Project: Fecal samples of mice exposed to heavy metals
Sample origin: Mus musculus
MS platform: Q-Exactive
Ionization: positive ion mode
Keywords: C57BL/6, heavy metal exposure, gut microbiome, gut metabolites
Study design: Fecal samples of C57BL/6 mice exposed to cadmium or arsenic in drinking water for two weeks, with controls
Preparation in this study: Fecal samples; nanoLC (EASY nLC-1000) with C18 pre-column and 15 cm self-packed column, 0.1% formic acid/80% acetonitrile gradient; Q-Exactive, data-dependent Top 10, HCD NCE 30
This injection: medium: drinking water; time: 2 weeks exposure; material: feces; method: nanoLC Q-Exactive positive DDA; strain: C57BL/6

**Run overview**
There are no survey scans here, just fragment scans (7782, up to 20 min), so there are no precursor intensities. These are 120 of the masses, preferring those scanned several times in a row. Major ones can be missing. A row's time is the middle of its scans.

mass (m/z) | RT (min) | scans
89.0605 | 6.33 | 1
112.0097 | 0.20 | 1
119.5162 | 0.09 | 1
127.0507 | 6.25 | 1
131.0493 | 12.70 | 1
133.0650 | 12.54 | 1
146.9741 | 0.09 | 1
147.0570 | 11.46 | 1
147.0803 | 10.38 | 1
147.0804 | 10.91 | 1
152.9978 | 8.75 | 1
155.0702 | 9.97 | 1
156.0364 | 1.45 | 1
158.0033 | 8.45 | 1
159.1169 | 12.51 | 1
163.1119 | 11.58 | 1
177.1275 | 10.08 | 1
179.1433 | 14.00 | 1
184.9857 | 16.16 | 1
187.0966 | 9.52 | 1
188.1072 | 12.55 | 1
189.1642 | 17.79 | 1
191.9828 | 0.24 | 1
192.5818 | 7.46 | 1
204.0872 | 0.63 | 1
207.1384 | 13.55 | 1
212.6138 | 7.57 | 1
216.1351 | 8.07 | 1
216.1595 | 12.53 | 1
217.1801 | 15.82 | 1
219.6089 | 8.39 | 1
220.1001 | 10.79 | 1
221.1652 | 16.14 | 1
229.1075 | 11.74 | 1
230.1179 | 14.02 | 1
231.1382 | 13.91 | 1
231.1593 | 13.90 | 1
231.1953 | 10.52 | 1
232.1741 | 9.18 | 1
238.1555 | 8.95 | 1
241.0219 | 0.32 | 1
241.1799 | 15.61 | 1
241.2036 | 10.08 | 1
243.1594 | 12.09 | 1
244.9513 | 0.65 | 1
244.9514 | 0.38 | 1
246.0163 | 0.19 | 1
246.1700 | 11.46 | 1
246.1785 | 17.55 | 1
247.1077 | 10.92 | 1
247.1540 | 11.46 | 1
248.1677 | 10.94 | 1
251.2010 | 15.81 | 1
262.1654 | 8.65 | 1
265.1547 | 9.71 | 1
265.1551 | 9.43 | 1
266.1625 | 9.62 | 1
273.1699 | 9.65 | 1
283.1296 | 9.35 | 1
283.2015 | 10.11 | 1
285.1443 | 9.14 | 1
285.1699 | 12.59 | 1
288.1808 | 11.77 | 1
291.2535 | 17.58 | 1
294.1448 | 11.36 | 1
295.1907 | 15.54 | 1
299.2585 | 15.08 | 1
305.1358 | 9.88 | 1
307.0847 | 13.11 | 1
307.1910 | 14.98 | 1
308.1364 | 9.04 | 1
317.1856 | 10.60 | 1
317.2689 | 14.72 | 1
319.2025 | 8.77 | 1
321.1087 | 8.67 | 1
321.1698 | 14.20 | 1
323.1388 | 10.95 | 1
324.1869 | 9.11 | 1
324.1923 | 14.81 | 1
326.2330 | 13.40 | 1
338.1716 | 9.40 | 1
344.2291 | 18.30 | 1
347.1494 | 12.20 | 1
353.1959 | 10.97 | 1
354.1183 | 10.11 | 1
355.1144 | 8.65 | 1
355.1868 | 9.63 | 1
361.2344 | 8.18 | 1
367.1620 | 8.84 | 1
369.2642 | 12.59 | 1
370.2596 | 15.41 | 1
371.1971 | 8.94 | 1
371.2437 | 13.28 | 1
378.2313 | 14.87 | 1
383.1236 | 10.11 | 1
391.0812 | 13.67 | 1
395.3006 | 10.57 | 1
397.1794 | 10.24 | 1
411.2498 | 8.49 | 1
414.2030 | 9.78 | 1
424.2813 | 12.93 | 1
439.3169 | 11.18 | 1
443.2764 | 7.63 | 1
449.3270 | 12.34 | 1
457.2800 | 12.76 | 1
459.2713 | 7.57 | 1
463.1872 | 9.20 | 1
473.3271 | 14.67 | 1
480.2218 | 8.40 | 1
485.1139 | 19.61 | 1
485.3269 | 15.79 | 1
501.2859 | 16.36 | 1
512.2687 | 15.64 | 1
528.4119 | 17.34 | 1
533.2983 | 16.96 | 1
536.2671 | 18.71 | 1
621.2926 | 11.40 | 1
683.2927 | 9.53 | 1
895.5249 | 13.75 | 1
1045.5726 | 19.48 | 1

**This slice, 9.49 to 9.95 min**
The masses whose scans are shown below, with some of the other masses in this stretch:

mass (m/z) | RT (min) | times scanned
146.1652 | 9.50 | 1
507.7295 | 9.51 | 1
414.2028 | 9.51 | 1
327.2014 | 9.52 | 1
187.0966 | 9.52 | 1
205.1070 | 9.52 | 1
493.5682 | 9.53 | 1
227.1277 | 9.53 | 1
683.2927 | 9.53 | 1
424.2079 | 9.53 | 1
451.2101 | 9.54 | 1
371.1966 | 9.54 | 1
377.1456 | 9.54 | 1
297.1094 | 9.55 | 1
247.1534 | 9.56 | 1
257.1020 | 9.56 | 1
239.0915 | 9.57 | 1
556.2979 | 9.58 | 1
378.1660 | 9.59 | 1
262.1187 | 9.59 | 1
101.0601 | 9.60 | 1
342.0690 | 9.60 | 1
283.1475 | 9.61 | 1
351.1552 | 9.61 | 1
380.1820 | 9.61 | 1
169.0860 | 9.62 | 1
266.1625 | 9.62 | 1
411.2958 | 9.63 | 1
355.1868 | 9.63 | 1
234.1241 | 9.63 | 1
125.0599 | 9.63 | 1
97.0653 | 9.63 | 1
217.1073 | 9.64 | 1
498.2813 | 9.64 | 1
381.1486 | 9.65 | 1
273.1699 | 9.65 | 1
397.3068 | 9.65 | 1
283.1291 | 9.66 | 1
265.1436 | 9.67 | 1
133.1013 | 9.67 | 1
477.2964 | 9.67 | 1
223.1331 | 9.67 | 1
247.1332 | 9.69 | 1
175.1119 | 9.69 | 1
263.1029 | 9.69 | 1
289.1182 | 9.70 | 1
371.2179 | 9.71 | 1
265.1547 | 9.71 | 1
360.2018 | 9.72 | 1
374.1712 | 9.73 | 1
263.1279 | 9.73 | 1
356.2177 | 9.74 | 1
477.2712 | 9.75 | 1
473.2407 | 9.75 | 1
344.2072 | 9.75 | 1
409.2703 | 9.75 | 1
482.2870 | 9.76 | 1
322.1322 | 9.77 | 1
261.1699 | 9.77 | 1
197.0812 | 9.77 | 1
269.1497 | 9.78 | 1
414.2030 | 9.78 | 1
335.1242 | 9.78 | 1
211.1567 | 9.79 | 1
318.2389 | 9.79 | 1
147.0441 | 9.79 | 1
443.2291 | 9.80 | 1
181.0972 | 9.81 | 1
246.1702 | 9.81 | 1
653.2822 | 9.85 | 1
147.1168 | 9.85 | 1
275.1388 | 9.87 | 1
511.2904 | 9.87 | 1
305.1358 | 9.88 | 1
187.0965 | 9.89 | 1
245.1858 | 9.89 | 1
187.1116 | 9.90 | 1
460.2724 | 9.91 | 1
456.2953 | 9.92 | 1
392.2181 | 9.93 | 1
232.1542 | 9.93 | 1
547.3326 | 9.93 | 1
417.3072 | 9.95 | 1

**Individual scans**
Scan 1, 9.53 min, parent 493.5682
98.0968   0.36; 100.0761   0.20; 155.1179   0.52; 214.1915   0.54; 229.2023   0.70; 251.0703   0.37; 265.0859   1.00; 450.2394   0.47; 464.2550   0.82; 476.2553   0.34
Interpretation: Small ions: 100.0761 C5H10NO+, 98.0968 C6H12N+. No confident formula. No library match.

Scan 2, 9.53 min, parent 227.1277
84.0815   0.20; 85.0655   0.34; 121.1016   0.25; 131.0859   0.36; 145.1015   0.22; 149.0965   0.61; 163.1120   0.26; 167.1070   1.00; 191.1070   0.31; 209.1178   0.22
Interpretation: Mass differences fit H2O to 209.1178, 2 H2O to 191.1070, C2H4O2 to 167.1070, CH2O2 + H2O to 163.1120. Small ions: 121.1016 C9H13+, 85.0655 C5H9O+, 84.0815 C5H10N+. Possible markers: 84.0815 (lysine or pipecolate immonium). No confident formula. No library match.

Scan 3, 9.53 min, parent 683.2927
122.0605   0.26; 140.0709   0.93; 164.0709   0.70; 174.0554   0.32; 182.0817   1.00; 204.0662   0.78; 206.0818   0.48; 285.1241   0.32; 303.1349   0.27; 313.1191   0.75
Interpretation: Small ions: 122.0605 C7H8NO+. No confident formula. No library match.

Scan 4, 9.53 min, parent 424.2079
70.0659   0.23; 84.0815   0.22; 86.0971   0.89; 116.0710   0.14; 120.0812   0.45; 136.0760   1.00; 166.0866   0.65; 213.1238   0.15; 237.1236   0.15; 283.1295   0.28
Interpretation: [M+H]+ of C20H29N3O7; a weak lead is Tyr-Leu-Glu, CC(C)CC(NC(=O)C(N)Cc1ccc(O)cc1)C(=O)NC(CCC(=O)O)C(=O)O or something close to it. Confidence 0.51.
Assigned peaks: 70.0659 C4H8N+; 84.0815 C5H10N+; 86.0971 C5H12N+; 116.0710 C5H10NO2+; 120.0812 C8H10N+; 136.0760 C8H10NO+; 166.0866 C9H12NO2+; 213.1238 C10H17N2O3+; 237.1236 C12H17N2O3+; 283.1295 C13H19N2O5+

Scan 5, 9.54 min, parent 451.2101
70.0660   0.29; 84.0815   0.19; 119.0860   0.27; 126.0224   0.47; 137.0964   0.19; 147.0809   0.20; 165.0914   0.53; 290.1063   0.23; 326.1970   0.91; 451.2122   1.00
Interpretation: Small ions: 119.0860 C9H11+, 84.0815 C5H10N+, 70.0660 C4H8N+. Possible markers: 84.0815 (lysine or pipecolate immonium), 70.0660 (proline immonium). No confident formula. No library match.

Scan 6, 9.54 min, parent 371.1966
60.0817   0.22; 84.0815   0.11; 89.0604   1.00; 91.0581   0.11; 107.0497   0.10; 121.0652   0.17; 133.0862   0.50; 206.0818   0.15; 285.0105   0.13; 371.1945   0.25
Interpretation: C21H27N2O4+; most likely C21H26N2O4 as [M+H]+. No structure assigned. Confidence 0.74.
Assigned peaks: 60.0817 C3H10N+; 84.0815 C5H10N+; 107.0497 C7H7O+; 121.0652 C8H9O+; 206.0818 C11H12NO3+; 371.1945 precursor
Candidates for C21H26N2O4 [M+H]+, with the chance of each: C[N+](C)(C)C(Cc1ccc(O)cc1)C(=O)NC(Cc1ccccc1)C(=O)[O-] (in silico) (12%); not listed (88%)

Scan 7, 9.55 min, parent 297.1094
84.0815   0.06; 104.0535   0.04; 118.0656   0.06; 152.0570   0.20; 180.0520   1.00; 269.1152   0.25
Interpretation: Mass differences fit CO to 269.1152. Small ions: 118.0656 C8H8N+, 84.0815 C5H10N+. Formula candidates: C14H21N2OS2+, score 0.24. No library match.

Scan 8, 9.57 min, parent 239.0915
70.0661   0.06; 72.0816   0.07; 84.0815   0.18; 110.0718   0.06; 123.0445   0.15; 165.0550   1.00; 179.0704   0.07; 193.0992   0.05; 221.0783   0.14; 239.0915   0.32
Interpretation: Small ions: 123.0445 C7H7O2+, 110.0718 C5H8N3+, 84.0815 C5H10N+, 72.0816 C4H10N+, 70.0661 C4H8N+. Possible markers: 84.0815 (lysine or pipecolate immonium). No confident formula. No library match.

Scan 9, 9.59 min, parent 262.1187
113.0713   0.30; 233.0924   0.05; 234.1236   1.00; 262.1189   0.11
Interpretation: C13H16N3O3+; most likely C13H15N3O3 as [M+H]+. No structure assigned.

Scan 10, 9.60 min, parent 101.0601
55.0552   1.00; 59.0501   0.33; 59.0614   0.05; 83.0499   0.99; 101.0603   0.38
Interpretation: C5H9O2+; most likely C5H8O2 as [M+H]+. No structure assigned. Confidence 0.96. Likely class: Lactones.
Assigned peaks: 55.0552 C4H7+; 59.0501 C3H7O+; 83.0499 C5H7O+; 101.0603 precursor
Candidates for C5H8O2 [M+H]+, with the chance of each: 5-valerolactone, O=C1CCCCO1 (47%); pent-2-enoic acid, CCC=CC(=O)O (9%); 4-ethyloxetan-2-one, CCC1CC(=O)O1 (5%); not listed (39%)

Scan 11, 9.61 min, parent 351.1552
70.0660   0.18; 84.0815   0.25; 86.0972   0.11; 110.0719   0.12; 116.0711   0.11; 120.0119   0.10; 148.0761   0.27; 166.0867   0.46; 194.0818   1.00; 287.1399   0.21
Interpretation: C17H23N2O6+; most likely C17H22N2O6 as [M+H]+. No structure assigned. Confidence 0.76.
Assigned peaks: 70.0660 C4H8N+; 84.0815 C5H10N+; 86.0972 C5H12N+; 116.0711 C5H10NO2+; 148.0761 C9H10NO+; 166.0867 C9H12NO2+; 194.0818 C10H12NO3+; 287.1399 C16H19N2O3+

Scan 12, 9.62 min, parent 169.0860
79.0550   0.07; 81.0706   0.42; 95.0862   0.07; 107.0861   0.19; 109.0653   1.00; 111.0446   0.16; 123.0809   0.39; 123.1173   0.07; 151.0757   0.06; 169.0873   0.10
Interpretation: The ion is C9H13O3+. Possibly formed in the source. Confidence 1.00.
Assigned peaks: 79.0550 C6H7+; 81.0706 C6H9+; 95.0862 C7H11+; 107.0861 C8H11+; 109.0653 C7H9O+; 111.0446 C6H7O2+; 123.0809 C8H11O+; 151.0757 C9H11O2+; 169.0873 precursor

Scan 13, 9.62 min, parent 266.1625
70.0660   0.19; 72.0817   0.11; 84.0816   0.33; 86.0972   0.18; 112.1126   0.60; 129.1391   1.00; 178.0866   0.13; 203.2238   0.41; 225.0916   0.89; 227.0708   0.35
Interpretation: Small ions: 129.1391 C7H17N2+, 112.1126 C7H14N+, 86.0972 C5H12N+, 84.0816 C5H10N+, 72.0817 C4H10N+, 70.0660 C4H8N+. Possible markers: 86.0972 (leucine or isoleucine immonium), 84.0816 (lysine or pipecolate immonium), 70.0660 (proline immonium). No confident formula. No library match.

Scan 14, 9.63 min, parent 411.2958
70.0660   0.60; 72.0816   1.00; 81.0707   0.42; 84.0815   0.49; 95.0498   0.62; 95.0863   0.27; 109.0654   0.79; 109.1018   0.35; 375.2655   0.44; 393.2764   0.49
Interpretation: Small ions: 109.1018 C8H13+, 109.0654 C7H9O+, 95.0863 C7H11+, 95.0498 C6H7O+, 84.0815 C5H10N+, 81.0707 C6H9+, 72.0816 C4H10N+, 70.0660 C4H8N+. Possible markers: 84.0815 (lysine or pipecolate immonium), 70.0660 (proline immonium). No confident formula. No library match.

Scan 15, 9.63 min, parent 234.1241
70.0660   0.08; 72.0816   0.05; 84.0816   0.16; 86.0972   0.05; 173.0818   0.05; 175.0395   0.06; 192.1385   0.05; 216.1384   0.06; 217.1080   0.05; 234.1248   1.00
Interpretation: Best ion formula, uncertain: C12H16N3O2+. Possibly formed in the source. Confidence 0.87.
Assigned peaks: 70.0660 C4H8N+; 72.0816 C4H10N+; 84.0816 C5H10N+; 86.0972 C5H12N+; 234.1248 precursor

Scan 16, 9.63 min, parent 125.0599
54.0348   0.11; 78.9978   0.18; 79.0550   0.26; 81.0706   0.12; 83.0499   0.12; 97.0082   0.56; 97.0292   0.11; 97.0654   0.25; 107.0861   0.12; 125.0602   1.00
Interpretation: The ion is C7H9O2+. Confidence 1.00.
Assigned peaks: 79.0550 C6H7+; 81.0706 C6H9+; 83.0499 C5H7O+; 97.0292 C5H5O2+; 97.0654 C6H9O+; 125.0602 precursor

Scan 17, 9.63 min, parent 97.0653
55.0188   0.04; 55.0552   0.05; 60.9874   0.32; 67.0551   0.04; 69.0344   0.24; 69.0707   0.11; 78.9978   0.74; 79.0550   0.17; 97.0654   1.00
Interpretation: The ion is C6H9O+. This scan alone may not settle the call.

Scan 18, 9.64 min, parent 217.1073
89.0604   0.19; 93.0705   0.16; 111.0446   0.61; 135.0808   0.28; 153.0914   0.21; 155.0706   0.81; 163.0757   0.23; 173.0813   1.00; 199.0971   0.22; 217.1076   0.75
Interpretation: The ion is best explained as C10H17O5+.
Assigned peaks: 89.0604 C4H9O2+; 93.0705 C7H9+; 111.0446 C6H7O2+; 135.0808 C9H11O+; 153.0914 C9H13O2+; 155.0706 C8H11O3+; 163.0757 C10H11O2+; 173.0813 C8H13O4+; 199.0971 C10H15O4+; 217.1076 precursor

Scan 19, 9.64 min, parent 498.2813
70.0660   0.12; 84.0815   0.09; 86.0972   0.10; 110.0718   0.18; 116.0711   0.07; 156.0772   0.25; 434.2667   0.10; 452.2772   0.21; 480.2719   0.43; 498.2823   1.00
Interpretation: Mass differences fit H2O to 480.2719, CH2O2 to 452.2772, CH2O2 + H2O to 434.2667. Formula candidates: C24H40N3O8+, score 0.87. Top candidate: [M+H]+ of C24H39N3O8. Under C24H40N3O8+: assigned product ions: 480.2719 C24H38N3O7+, 452.2772 C23H38N3O6+, 434.2667 C23H36N3O5+, 156.0772 C6H10N3O2+, 116.0711 C5H10NO2+, 110.0718 C5H8N3+, 86.0972 C5H12N+, 84.0815 C5H10N+, 70.0660 C4H8N+. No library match.

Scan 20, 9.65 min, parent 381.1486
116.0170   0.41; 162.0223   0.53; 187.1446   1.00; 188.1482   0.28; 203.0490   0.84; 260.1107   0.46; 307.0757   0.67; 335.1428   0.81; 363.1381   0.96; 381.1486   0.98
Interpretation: C18H25N2O5S+; most likely C18H24N2O5S as [M+H]+. No structure assigned. Confidence 0.77.
Assigned peaks: 116.0170 C4H6NOS+; 162.0223 C5H8NO3S+; 187.1446 C9H19N2O2+; 203.0490 C7H11N2O3S+; 260.1107 C15H18NOS+; 307.0757 C14H15N2O4S+; 335.1428 C17H23N2O3S+; 363.1381 C18H23N2O4S+; 381.1486 precursor

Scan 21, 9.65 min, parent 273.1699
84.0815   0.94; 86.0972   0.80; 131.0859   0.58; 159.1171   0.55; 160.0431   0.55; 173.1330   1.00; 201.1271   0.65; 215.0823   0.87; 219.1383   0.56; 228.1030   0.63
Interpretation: Mass differences fit 3 H2O to 219.1383. Small ions: 86.0972 C5H12N+, 84.0815 C5H10N+. Possible markers: 86.0972 (leucine or isoleucine immonium), 84.0815 (lysine or pipecolate immonium). No confident formula. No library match.

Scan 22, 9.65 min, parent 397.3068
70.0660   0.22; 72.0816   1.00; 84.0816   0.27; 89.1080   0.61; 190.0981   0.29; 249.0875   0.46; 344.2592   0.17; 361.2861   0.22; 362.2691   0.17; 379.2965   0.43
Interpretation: C22H41N2O4+; most likely C22H40N2O4 as [M+H]+. No structure assigned. Confidence 0.84.
Assigned peaks: 70.0660 C4H8N+; 72.0816 C4H10N+; 84.0816 C5H10N+; 89.1080 C4H13N2+; 344.2592 C22H34NO2+; 361.2861 C22H37N2O2+; 362.2691 C22H36NO3+; 379.2965 C22H39N2O3+

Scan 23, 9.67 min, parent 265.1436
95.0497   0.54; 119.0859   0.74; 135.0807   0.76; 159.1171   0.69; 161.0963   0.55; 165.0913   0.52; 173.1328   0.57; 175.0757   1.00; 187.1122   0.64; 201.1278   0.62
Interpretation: The ion is C15H21O4+. Confidence 1.00.
Assigned peaks: 95.0497 C6H7O+; 119.0859 C9H11+; 135.0807 C9H11O+; 159.1171 C12H15+; 161.0963 C11H13O+; 165.0913 C10H13O2+; 173.1328 C13H17+; 175.0757 C11H11O2+; 187.1122 C13H15O+; 201.1278 C14H17O+

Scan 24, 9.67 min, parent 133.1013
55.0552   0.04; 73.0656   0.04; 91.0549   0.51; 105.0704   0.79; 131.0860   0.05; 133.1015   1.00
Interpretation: The ion is C10H13+. Confidence 1.00.
Assigned peaks: 55.0552 C4H7+; 91.0549 C7H7+; 105.0704 C8H9+; 133.1015 precursor

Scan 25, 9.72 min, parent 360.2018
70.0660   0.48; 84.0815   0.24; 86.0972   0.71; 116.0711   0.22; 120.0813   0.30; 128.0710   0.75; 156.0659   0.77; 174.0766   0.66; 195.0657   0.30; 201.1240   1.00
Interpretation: C17H30NO7+; most likely C17H29NO7 as [M+H]+. No structure assigned. This scan alone may not settle the call. Confidence 0.80.
Assigned peaks: 70.0660 C4H8N+; 84.0815 C5H10N+; 86.0972 C5H12N+; 116.0711 C5H10NO2+; 120.0813 C8H10N+; 128.0710 C6H10NO2+; 156.0659 C7H10NO3+; 174.0766 C7H12NO4+; 195.0657 C10H11O4+

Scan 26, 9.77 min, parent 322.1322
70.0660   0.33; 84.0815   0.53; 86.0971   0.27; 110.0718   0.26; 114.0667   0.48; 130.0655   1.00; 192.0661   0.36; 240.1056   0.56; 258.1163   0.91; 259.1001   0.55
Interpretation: C13H24NO6S+; most likely C13H23NO6S as [M+H]+. No structure assigned. This scan alone may not settle the call. Confidence 0.79.
Assigned peaks: 70.0660 C4H8N+; 84.0815 C5H10N+; 86.0971 C5H12N+; 130.0655 C9H8N+; 192.0661 C10H10NO3+; 240.1056 C12H18NO2S+; 258.1163 C12H20NO3S+; 259.1001 C12H19O4S+

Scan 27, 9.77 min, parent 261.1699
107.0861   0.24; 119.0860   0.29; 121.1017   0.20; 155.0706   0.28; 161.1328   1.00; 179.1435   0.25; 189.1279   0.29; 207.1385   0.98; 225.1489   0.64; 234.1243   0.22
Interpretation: Mass differences fit 2 H2O to 225.1489, 3 H2O to 207.1385. No confident formula. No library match.

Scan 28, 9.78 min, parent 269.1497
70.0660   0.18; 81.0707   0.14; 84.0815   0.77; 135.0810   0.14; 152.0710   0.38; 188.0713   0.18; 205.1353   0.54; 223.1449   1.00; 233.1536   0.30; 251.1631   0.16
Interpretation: C13H21N2O4+; most likely C13H20N2O4 as [M+H]+. No structure assigned. Confidence 0.83. Likely class: Carboxylic acids and derivatives.
Assigned peaks: 70.0660 C4H8N+; 81.0707 C6H9+; 84.0815 C5H10N+; 135.0810 C9H11O+; 152.0710 C8H10NO2+; 188.0713 C11H10NO2+; 205.1353 C12H17N2O+; 223.1449 C12H19N2O2+

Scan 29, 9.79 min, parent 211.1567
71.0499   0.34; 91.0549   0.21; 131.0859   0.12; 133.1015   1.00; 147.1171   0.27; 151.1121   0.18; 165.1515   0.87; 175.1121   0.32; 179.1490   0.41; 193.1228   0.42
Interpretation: Mass differences fit CH2O2 to 165.1515. No confident formula. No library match.

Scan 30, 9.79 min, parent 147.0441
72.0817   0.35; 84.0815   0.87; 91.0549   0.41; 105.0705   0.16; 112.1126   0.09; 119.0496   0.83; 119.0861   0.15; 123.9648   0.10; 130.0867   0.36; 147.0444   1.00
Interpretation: Mass differences fit CO to 119.0496. Small ions: 91.0549 C7H7+, 84.0815 C5H10N+, 72.0817 C4H10N+. Possible markers: 91.0549 (benzyl or tropylium), 84.0815 (lysine or pipecolate immonium). No confident formula. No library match.

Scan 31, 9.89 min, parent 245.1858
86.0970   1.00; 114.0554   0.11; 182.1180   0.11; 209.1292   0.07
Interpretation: [M+H]+ of C12H24N2O3; probably Leucylleucine, CC(C)CC(N)C(=O)NC(CC(C)C)C(=O)O or a near isomer. Confidence 0.72.
Assigned peaks: 86.0970 C5H12N+; 114.0554 C5H8NO2+; 182.1180 C10H16NO2+
Candidates for C12H24N2O3 [M+H]+, with the chance of each: Leucylleucine, CC(C)CC(N)C(=O)NC(CC(C)C)C(=O)O (11%); Isoleucylisoleucine, CCC(C)C(N)C(=O)NC(C(=O)O)C(C)CC (5%); H-Leu-Ile-OH, CCC(C)C(NC(=O)C(N)CC(C)C)C(=O)O (4%); not listed (80%)

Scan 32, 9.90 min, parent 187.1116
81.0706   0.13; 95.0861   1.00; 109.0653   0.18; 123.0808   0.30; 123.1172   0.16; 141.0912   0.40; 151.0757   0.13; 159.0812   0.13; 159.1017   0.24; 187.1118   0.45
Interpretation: C13H15O+; most likely C13H14O as [M+H]+. No structure assigned. Confidence 0.74.
Assigned peaks: 81.0706 C6H9+; 95.0861 C7H11+; 109.0653 C7H9O+; 123.0808 C8H11O+; 159.0812 C11H11O+; 187.1118 precursor

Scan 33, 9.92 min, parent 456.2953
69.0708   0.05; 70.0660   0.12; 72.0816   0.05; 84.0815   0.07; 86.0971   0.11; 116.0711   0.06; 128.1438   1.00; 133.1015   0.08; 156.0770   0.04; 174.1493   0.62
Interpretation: Best ion formula, uncertain: C24H42NO7+. Confidence 0.59.
Assigned peaks: 69.0708 C5H9+; 70.0660 C4H8N+; 72.0816 C4H10N+; 84.0815 C5H10N+; 86.0971 C5H12N+; 116.0711 C5H10NO2+; 128.1438 C8H18N+; 133.1015 C10H13+; 174.1493 C9H20NO2+

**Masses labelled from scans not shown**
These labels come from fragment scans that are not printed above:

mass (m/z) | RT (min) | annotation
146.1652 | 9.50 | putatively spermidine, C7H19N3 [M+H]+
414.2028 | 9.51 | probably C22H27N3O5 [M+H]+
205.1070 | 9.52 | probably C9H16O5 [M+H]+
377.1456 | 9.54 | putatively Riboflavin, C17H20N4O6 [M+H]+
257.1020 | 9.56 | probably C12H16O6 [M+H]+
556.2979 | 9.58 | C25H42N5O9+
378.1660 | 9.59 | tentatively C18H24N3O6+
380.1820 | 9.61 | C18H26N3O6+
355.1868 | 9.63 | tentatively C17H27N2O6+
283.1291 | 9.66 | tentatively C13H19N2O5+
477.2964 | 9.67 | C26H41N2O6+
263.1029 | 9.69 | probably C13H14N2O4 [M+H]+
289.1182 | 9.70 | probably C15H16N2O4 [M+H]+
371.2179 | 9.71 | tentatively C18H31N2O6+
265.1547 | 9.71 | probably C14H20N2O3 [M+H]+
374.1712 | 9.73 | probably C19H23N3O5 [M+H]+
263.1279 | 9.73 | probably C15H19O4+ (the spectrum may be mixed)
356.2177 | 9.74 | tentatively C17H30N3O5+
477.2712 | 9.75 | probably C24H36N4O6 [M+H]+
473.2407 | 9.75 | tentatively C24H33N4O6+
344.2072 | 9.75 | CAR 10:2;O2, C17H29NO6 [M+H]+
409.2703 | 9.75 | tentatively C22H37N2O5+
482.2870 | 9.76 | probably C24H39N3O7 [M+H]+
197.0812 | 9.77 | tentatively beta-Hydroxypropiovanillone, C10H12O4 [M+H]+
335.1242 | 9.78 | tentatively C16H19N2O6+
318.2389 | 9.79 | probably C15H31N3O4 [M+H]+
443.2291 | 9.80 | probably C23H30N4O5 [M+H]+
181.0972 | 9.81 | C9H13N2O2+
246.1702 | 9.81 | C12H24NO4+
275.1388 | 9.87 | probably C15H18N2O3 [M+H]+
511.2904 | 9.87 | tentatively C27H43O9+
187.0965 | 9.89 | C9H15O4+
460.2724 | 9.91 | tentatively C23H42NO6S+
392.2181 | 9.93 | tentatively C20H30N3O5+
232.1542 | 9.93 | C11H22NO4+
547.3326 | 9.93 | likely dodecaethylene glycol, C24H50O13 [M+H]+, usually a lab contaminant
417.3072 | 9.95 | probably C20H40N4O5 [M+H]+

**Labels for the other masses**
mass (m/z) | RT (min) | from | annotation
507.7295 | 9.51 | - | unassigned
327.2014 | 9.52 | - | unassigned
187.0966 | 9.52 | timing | probably [M+H-H2O]+ of the molecule that gives 205.1070 (C9H16O5)
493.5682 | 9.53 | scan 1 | unassigned
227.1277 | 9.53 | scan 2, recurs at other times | unassigned (perhaps background, or a peak's tail)
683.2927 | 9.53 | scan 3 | unassigned
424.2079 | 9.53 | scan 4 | tentatively Tyr-Leu-Glu or an isomer, C20H29N3O7 [M+H]+
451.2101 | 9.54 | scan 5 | unassigned
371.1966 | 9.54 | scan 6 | probably C21H26N2O4 [M+H]+
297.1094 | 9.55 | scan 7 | unassigned
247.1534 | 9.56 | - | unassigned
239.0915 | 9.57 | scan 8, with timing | probably [M+H-H2O]+ of the molecule that gives 257.1020 (C12H16O6)
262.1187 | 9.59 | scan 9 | probably C13H15N3O3 [M+H]+
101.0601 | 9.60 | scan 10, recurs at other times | probably C5H8O2 [M+H]+ (perhaps background, or a peak's tail)
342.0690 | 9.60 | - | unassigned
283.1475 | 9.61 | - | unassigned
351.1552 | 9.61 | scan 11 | probably C17H22N2O6 [M+H]+
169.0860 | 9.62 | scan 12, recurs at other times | C9H13O3+ (perhaps background, or a peak's tail)
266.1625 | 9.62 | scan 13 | unassigned
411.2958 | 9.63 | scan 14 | unassigned
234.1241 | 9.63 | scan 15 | tentatively C12H16N3O2+
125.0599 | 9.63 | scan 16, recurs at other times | C7H9O2+ (perhaps background, or a peak's tail)
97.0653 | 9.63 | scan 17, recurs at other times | probably C6H9O+ (perhaps background, or a peak's tail)
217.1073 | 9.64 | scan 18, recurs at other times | C10H17O5+ (perhaps background, or a peak's tail)
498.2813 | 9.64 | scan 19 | unassigned
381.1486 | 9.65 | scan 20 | probably C18H24N2O5S [M+H]+
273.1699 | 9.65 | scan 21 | unassigned
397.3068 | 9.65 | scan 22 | probably C22H40N2O4 [M+H]+
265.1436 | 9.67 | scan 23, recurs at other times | C15H21O4+ (perhaps background, or a peak's tail)
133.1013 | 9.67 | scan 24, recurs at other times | C10H13+ (perhaps background, or a peak's tail)
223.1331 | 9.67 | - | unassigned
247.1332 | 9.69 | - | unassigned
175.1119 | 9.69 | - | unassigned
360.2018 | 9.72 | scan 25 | probably C17H29NO7 [M+H]+
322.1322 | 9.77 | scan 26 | probably C13H23NO6S [M+H]+
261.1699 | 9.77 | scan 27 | unassigned
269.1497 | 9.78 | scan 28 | probably C13H20N2O4 [M+H]+
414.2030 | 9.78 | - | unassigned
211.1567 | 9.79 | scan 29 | unassigned
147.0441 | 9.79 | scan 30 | unassigned
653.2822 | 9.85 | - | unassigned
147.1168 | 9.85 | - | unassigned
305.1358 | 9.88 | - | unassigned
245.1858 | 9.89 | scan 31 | likely Leucylleucine or an isomer, C12H24N2O3 [M+H]+
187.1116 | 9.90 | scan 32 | probably C13H14O [M+H]+
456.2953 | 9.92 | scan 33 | tentatively C24H42NO7+

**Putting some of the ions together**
- At 9.52 min, 2 masses probably come from one molecule, C9H16O5: 205.1070 [M+H]+ and 187.0966 [M+H-H2O]+.
- At 9.56 min, 2 masses probably come from one molecule, C12H16O6: 257.1020 [M+H]+ and 239.0915 [M+H-H2O]+.